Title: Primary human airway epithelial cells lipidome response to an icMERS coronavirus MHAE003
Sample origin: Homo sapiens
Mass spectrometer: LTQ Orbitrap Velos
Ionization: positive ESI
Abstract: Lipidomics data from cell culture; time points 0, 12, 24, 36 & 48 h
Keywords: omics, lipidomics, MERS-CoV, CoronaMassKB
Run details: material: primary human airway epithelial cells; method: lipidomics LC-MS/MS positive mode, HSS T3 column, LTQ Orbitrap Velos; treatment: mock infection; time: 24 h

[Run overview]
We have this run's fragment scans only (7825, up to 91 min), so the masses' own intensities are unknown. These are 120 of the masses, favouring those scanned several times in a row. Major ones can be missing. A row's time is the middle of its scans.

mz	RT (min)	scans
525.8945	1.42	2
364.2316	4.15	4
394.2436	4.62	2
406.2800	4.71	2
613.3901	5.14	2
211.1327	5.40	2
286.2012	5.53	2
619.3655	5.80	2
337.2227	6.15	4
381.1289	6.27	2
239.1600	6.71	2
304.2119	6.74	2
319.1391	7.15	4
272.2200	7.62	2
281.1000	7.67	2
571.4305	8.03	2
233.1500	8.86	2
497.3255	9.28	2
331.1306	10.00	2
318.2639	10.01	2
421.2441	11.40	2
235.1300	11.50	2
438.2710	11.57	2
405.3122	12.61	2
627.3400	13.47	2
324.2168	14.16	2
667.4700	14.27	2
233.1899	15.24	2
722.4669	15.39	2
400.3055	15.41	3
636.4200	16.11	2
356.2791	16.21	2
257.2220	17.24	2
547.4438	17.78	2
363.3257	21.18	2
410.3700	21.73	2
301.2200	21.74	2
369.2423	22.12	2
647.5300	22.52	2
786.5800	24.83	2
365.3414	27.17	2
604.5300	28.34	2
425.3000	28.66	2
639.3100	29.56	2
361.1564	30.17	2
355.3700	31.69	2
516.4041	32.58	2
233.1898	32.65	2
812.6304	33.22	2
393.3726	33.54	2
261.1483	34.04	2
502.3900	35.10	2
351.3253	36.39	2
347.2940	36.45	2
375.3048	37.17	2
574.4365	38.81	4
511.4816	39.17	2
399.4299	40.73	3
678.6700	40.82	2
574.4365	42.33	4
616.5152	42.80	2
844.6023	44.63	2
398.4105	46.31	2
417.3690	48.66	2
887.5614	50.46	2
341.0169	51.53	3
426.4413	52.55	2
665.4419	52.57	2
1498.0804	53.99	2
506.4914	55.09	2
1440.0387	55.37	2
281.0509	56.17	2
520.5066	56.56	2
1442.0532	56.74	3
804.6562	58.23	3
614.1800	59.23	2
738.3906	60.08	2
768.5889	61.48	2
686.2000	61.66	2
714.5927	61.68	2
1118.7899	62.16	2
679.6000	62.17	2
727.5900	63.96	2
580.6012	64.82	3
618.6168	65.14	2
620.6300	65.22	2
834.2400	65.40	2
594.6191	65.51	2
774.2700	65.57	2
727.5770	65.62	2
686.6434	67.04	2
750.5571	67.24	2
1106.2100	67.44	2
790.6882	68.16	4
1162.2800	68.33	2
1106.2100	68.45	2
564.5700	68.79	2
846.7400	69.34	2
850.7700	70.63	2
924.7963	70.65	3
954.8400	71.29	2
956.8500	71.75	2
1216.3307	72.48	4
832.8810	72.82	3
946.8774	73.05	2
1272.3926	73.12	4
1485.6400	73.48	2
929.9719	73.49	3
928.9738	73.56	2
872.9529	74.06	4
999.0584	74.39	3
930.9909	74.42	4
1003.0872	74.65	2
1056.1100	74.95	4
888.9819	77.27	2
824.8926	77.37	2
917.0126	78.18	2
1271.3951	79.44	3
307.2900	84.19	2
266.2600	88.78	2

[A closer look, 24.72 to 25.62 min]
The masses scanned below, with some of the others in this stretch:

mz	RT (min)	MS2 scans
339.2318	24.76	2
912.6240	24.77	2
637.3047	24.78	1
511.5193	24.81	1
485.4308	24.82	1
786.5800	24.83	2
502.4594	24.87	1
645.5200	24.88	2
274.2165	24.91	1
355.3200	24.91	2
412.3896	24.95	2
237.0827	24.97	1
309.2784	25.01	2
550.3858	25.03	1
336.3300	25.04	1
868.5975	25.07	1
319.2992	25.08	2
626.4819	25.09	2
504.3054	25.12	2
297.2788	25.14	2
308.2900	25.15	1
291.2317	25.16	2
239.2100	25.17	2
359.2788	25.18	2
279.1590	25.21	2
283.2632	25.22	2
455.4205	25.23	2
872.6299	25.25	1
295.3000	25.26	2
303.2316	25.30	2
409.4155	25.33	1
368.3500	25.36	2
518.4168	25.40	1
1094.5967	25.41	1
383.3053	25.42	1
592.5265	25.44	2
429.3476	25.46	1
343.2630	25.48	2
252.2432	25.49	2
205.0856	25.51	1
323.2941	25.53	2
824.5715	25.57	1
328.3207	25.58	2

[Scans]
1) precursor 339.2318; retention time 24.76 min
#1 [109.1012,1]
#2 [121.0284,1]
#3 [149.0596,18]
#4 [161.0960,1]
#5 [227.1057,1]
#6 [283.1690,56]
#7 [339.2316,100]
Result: C23H31O2+; most likely C23H30O2 as [M+H]+. No structure assigned. Confidence 0.95. Class: Benzene and substituted derivatives.
Candidates for C23H30O2 [M+H]+, with the chance of each:
- CCOc1ccc(C(=O)c2cc(C(C)(C)C)cc(C(C)(C)C)c2)cc1 (in silico): 0.12
- none of these: 0.88
Fragment ions:
- 339.2316: C23H31O2+ precursor
- 283.1690: C19H23O2+ loss of C4H8
- 149.0596: C9H9O2+

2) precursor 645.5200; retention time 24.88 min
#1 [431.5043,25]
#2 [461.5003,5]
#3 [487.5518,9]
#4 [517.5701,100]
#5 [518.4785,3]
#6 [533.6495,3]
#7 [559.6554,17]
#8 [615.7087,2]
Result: Likely inorganic or metal-containing ion. A better scan would help confirm this. Confidence 0.78.

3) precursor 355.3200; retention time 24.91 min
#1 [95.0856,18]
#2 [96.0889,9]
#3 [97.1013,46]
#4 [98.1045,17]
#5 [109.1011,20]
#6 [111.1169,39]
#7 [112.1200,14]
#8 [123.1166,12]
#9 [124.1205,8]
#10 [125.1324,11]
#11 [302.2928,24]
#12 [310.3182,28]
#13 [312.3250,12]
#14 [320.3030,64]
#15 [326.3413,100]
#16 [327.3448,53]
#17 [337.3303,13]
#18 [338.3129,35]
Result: Tentative composition C22H43O3+. A better scan would help confirm this.

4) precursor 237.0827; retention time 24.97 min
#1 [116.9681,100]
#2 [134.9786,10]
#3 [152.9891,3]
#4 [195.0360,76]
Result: Likely inorganic or metal-containing ion. Confidence 0.93.

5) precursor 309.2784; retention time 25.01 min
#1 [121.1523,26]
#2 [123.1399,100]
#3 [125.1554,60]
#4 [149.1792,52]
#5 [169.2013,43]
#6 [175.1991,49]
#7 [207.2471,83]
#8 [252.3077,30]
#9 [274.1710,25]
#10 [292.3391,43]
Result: Tentative composition C20H37O2+. Some main peaks are unassigned, so the spectrum may be mixed.

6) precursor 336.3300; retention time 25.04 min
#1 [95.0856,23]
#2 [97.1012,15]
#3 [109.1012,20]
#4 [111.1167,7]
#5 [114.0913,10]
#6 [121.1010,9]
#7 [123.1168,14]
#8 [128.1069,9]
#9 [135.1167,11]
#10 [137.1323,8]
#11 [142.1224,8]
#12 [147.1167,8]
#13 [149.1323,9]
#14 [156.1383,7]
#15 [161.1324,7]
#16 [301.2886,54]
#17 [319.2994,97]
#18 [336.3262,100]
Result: By mass alone: 135.1167 C10H15+, 123.1168 C9H15+, 121.1010 C9H13+, 111.1167 C8H15+, 109.1012 C8H13+, 97.1012 C7H13+, 95.0856 C7H11+.

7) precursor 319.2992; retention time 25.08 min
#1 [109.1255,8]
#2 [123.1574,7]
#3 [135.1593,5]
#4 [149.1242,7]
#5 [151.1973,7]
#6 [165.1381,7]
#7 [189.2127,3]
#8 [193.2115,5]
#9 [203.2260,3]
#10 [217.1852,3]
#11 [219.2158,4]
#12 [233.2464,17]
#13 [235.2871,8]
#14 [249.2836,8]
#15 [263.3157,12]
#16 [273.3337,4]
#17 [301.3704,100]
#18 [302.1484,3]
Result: Composition C22H39O+; not identified further. A better scan would help confirm this. Some main peaks are unassigned, so the spectrum may be mixed.

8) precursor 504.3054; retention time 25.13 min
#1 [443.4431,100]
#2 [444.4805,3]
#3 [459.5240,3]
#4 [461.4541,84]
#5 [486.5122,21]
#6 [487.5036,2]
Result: Composition C23H48NNaO7P+; not identified further. A better scan would help confirm this. Some main peaks are unassigned, so the spectrum may be mixed.

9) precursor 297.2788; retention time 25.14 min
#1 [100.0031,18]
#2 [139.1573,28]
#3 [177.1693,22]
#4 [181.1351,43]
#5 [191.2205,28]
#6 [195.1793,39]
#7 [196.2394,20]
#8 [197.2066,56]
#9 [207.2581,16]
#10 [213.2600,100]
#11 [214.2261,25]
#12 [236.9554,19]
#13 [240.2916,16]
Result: Composition C19H37O2+; not identified further. A better scan would help confirm this. Some main peaks are unassigned, so the spectrum may be mixed.

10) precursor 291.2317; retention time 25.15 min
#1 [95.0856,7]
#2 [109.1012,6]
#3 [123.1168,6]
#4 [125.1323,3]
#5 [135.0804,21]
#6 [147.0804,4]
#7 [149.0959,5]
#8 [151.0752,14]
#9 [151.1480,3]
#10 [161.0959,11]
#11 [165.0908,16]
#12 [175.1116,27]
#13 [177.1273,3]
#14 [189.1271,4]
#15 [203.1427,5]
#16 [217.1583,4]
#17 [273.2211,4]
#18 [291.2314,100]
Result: C19H31O2+; most likely C19H30O2 as [M+H]+. No structure assigned. Confidence 0.88.
Fragment ions:
- 291.2314: C19H31O2+ precursor
- 273.2211: C19H29O+ loss of H2O
- 217.1583: C15H21O+ loss of C4H10O
- 203.1427: C14H19O+ loss of C5H12O
- 189.1271: C13H17O+
- 177.1273: C12H17O+
- 175.1116: C12H15O+
- 165.0908: C10H13O2+
- 161.0959: C11H13O+
- 151.1480: C11H19+
- 151.0752: C9H11O2+
- 149.0959: C10H13O+
- 147.0804: C10H11O+
- 135.0804: C9H11O+
- 125.1323: C9H17+
- 123.1168: C9H15+
- 109.1012: C8H13+
- 95.0856: C7H11+

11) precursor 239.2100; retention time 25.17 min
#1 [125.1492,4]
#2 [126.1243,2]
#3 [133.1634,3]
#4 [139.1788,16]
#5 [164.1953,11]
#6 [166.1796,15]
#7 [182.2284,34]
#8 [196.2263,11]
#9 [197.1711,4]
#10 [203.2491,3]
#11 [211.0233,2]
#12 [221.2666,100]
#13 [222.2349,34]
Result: Composition C14H27N2O+; not identified further. A better scan would help confirm this. Some main peaks are unassigned, so the spectrum may be mixed.

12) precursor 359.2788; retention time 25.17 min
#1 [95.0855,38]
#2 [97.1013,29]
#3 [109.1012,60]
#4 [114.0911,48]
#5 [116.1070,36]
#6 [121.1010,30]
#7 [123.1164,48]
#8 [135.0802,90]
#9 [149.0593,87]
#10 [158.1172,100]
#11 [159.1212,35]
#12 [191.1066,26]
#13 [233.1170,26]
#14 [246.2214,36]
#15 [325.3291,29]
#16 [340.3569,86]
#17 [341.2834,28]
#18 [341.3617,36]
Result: By mass alone: 123.1164 C9H15+, 121.1010 C9H13+, 109.1012 C8H13+, 97.1013 C7H13+, 95.0855 C7H11+.

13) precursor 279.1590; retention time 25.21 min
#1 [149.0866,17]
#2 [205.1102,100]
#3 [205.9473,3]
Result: Composition C16H23O4+; not identified further. A better scan would help confirm this. Some main peaks are unassigned, so the spectrum may be mixed.

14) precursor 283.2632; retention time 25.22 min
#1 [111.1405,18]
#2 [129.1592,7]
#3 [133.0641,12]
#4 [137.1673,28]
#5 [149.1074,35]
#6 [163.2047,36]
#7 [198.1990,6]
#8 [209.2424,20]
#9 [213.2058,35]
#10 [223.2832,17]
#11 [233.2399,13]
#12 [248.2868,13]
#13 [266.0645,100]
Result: Composition C18H35O2+; not identified further. A better scan would help confirm this. Some main peaks are unassigned, so the spectrum may be mixed.

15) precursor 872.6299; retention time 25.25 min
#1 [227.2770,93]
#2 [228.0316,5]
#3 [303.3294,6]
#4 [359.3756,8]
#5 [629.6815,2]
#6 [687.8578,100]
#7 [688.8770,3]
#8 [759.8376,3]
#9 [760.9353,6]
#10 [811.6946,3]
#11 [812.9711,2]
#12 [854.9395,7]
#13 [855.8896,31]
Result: Tentative composition C44H90NO15+. A better scan would help confirm this. Some main peaks are unassigned, so the spectrum may be mixed.

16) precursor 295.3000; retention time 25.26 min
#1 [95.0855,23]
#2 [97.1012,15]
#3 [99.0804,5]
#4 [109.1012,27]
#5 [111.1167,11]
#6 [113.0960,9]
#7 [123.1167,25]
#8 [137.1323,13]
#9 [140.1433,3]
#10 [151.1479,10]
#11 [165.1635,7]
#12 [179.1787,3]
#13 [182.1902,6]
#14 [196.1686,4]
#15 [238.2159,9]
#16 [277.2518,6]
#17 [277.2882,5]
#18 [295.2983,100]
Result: Tentative composition C20H39O+. Confidence 0.90.
Fragment ions:
- 295.2983: C20H39O+ precursor
- 277.2882: C20H37+ loss of H2O
- 179.1787: C13H23+
- 165.1635: C12H21+
- 151.1479: C11H19+
- 137.1323: C10H17+
- 123.1167: C9H15+
- 113.0960: C7H13O+
- 111.1167: C8H15+
- 109.1012: C8H13+
- 99.0804: C6H11O+
- 97.1012: C7H13+
- 95.0855: C7H11+

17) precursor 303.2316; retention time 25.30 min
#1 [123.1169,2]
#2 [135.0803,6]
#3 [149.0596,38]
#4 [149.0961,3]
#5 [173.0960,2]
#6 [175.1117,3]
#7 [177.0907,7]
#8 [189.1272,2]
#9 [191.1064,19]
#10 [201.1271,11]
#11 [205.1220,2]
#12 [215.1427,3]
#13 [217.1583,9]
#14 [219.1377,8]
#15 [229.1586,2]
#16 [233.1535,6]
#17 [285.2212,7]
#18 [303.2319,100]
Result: Composition C20H31O2+; not identified further. Confidence 0.99.
Fragment ions:
- 303.2319: C20H31O2+ precursor
- 285.2212: C20H29O+ loss of H2O
- 233.1535: C15H21O2+ loss of C5H10
- 229.1586: C16H21O+ loss of C4H10O
- 219.1377: C14H19O2+ loss of C6H12
- 217.1583: C15H21O+ loss of C5H10O
- 215.1427: C15H19O+ loss of C5H12O
- 205.1220: C13H17O2+ loss of C7H14
- 201.1271: C14H17O+
- 191.1064: C12H15O2+
- 189.1272: C13H17O+
- 177.0907: C11H13O2+
- 175.1117: C12H15O+
- 173.0960: C12H13O+
- 149.0961: C10H13O+
- 149.0596: C9H9O2+
- 135.0803: C9H11O+
- 123.1169: C9H15+

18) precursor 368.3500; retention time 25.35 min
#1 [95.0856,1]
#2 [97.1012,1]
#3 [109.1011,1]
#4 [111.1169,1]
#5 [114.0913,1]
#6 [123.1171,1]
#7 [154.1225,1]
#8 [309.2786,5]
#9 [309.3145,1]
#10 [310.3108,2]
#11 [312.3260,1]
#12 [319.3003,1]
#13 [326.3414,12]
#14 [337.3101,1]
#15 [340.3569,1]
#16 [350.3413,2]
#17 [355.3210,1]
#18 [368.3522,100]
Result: Tentative composition C23H46NO2+. Confidence 0.79.
Fragment ions:
- 368.3522: C23H46NO2+ precursor
- 350.3413: C23H44NO+ loss of H2O
- 340.3569: C22H46NO+ loss of CO
- 337.3101: C22H41O2+ loss of CH5N
- 326.3414: C21H44NO+ loss of C2H2O
- 319.3003: C22H39O+
- 312.3260: C20H42NO+ loss of C3H4O
- 310.3108: C20H40NO+ loss of C3H6O
- 309.3145: C21H41O+ loss of C2H5NO
- 309.2786: C20H37O2+ loss of C3H9N
- 154.1225: C9H16NO+
- 123.1171: C9H15+
- 114.0913: C6H12NO+
- 111.1169: C8H15+
- 109.1011: C8H13+
- 97.1012: C7H13+
- 95.0856: C7H11+

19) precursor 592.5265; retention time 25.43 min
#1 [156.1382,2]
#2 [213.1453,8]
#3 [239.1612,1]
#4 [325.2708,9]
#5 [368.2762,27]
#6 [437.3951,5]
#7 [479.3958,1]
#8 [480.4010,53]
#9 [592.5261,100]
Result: Likely inorganic or metal-containing ion. A better scan would help confirm this. Confidence 0.78.

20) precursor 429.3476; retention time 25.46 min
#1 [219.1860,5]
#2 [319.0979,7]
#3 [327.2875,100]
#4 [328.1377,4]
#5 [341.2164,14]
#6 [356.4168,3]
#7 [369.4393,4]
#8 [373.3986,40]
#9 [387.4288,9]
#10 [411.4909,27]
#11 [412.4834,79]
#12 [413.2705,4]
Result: Tentative composition C27H45N2O2+. A better scan would help confirm this.

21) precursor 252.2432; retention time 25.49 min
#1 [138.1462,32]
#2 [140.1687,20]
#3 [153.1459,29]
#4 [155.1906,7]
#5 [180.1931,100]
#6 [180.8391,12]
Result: Composition C15H30N3+; not identified further. A better scan would help confirm this. Some main peaks are unassigned, so the spectrum may be mixed.

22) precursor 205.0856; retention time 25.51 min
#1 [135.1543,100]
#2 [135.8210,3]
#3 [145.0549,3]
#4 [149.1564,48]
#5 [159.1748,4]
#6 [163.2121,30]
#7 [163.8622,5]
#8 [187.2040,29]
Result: Tentative composition C12H13O3+. A better scan would help confirm this. Some main peaks are unassigned, so the spectrum may be mixed.

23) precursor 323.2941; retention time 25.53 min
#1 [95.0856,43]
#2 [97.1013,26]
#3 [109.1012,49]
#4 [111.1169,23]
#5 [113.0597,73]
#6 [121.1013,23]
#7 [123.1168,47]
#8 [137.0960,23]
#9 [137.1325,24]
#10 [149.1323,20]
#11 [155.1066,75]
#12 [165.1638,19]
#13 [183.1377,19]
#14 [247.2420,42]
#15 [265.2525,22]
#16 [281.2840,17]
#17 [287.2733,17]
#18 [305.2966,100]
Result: Neutral losses: 2 H2O to 287.2733, C2H2O to 281.2840. By mass alone: 165.1638 C12H21+, 149.1323 C11H17+, 137.1325 C10H17+, 123.1168 C9H15+, 121.1013 C9H13+, 111.1169 C8H15+, 109.1012 C8H13+, 97.1013 C7H13+, 95.0856 C7H11+.

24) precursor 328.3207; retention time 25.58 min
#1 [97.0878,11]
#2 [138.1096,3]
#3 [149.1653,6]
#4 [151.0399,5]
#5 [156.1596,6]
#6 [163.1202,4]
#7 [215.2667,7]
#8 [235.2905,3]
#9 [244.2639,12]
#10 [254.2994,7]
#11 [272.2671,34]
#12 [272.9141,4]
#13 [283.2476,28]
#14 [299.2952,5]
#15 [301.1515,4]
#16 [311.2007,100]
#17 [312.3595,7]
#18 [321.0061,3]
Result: Composition C20H42NO2+; not identified further. Some main peaks are unassigned, so the spectrum may be mixed.

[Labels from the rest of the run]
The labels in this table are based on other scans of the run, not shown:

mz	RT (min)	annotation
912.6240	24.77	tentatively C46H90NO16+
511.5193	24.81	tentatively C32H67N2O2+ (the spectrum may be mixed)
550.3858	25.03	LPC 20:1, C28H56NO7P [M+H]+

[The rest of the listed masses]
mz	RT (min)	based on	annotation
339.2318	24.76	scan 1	probably C23H30O2 [M+H]+
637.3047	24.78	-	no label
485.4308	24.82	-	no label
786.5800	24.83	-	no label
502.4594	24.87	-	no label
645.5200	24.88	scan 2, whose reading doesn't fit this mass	no label
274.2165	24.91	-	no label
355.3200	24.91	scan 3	tentatively C22H43O3+
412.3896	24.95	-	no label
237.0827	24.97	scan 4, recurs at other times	probably an inorganic or metal-containing ion (perhaps background, or a peak's tail)
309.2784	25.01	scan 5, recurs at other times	tentatively C20H37O2+ (the spectrum may be mixed) (perhaps background, or a peak's tail)
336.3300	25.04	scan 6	no label
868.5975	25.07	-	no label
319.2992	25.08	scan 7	probably C22H39O+ (the spectrum may be mixed)
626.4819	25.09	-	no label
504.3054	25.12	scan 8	probably C23H48NNaO7P+ (the spectrum may be mixed)
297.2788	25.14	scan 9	probably C19H37O2+ (the spectrum may be mixed)
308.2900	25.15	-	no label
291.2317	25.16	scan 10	probably C19H30O2 [M+H]+
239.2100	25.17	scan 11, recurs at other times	probably C14H27N2O+ (the spectrum may be mixed) (perhaps background, or a peak's tail)
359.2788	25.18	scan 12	no label
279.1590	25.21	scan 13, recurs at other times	probably C16H23O4+ (the spectrum may be mixed) (perhaps background, or a peak's tail)
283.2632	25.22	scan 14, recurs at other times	probably C18H35O2+ (the spectrum may be mixed) (perhaps background, or a peak's tail)
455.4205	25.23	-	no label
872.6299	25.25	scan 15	tentatively C44H90NO15+ (the spectrum may be mixed)
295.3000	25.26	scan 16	tentatively C20H39O+
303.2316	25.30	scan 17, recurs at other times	C20H31O2+ (perhaps background, or a peak's tail)
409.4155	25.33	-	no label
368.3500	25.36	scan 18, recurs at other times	tentatively C23H46NO2+ (perhaps background, or a peak's tail)
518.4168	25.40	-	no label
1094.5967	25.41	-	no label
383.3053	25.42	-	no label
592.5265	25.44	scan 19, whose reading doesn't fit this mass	no label
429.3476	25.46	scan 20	tentatively C27H45N2O2+
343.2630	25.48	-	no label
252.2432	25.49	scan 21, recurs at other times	probably C15H30N3+ (the spectrum may be mixed) (perhaps background, or a peak's tail)
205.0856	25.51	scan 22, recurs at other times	tentatively C12H13O3+ (the spectrum may be mixed) (perhaps background, or a peak's tail)
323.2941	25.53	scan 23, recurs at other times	no label (perhaps background, or a peak's tail)
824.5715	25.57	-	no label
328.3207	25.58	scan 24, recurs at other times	probably C20H42NO2+ (the spectrum may be mixed) (perhaps background, or a peak's tail)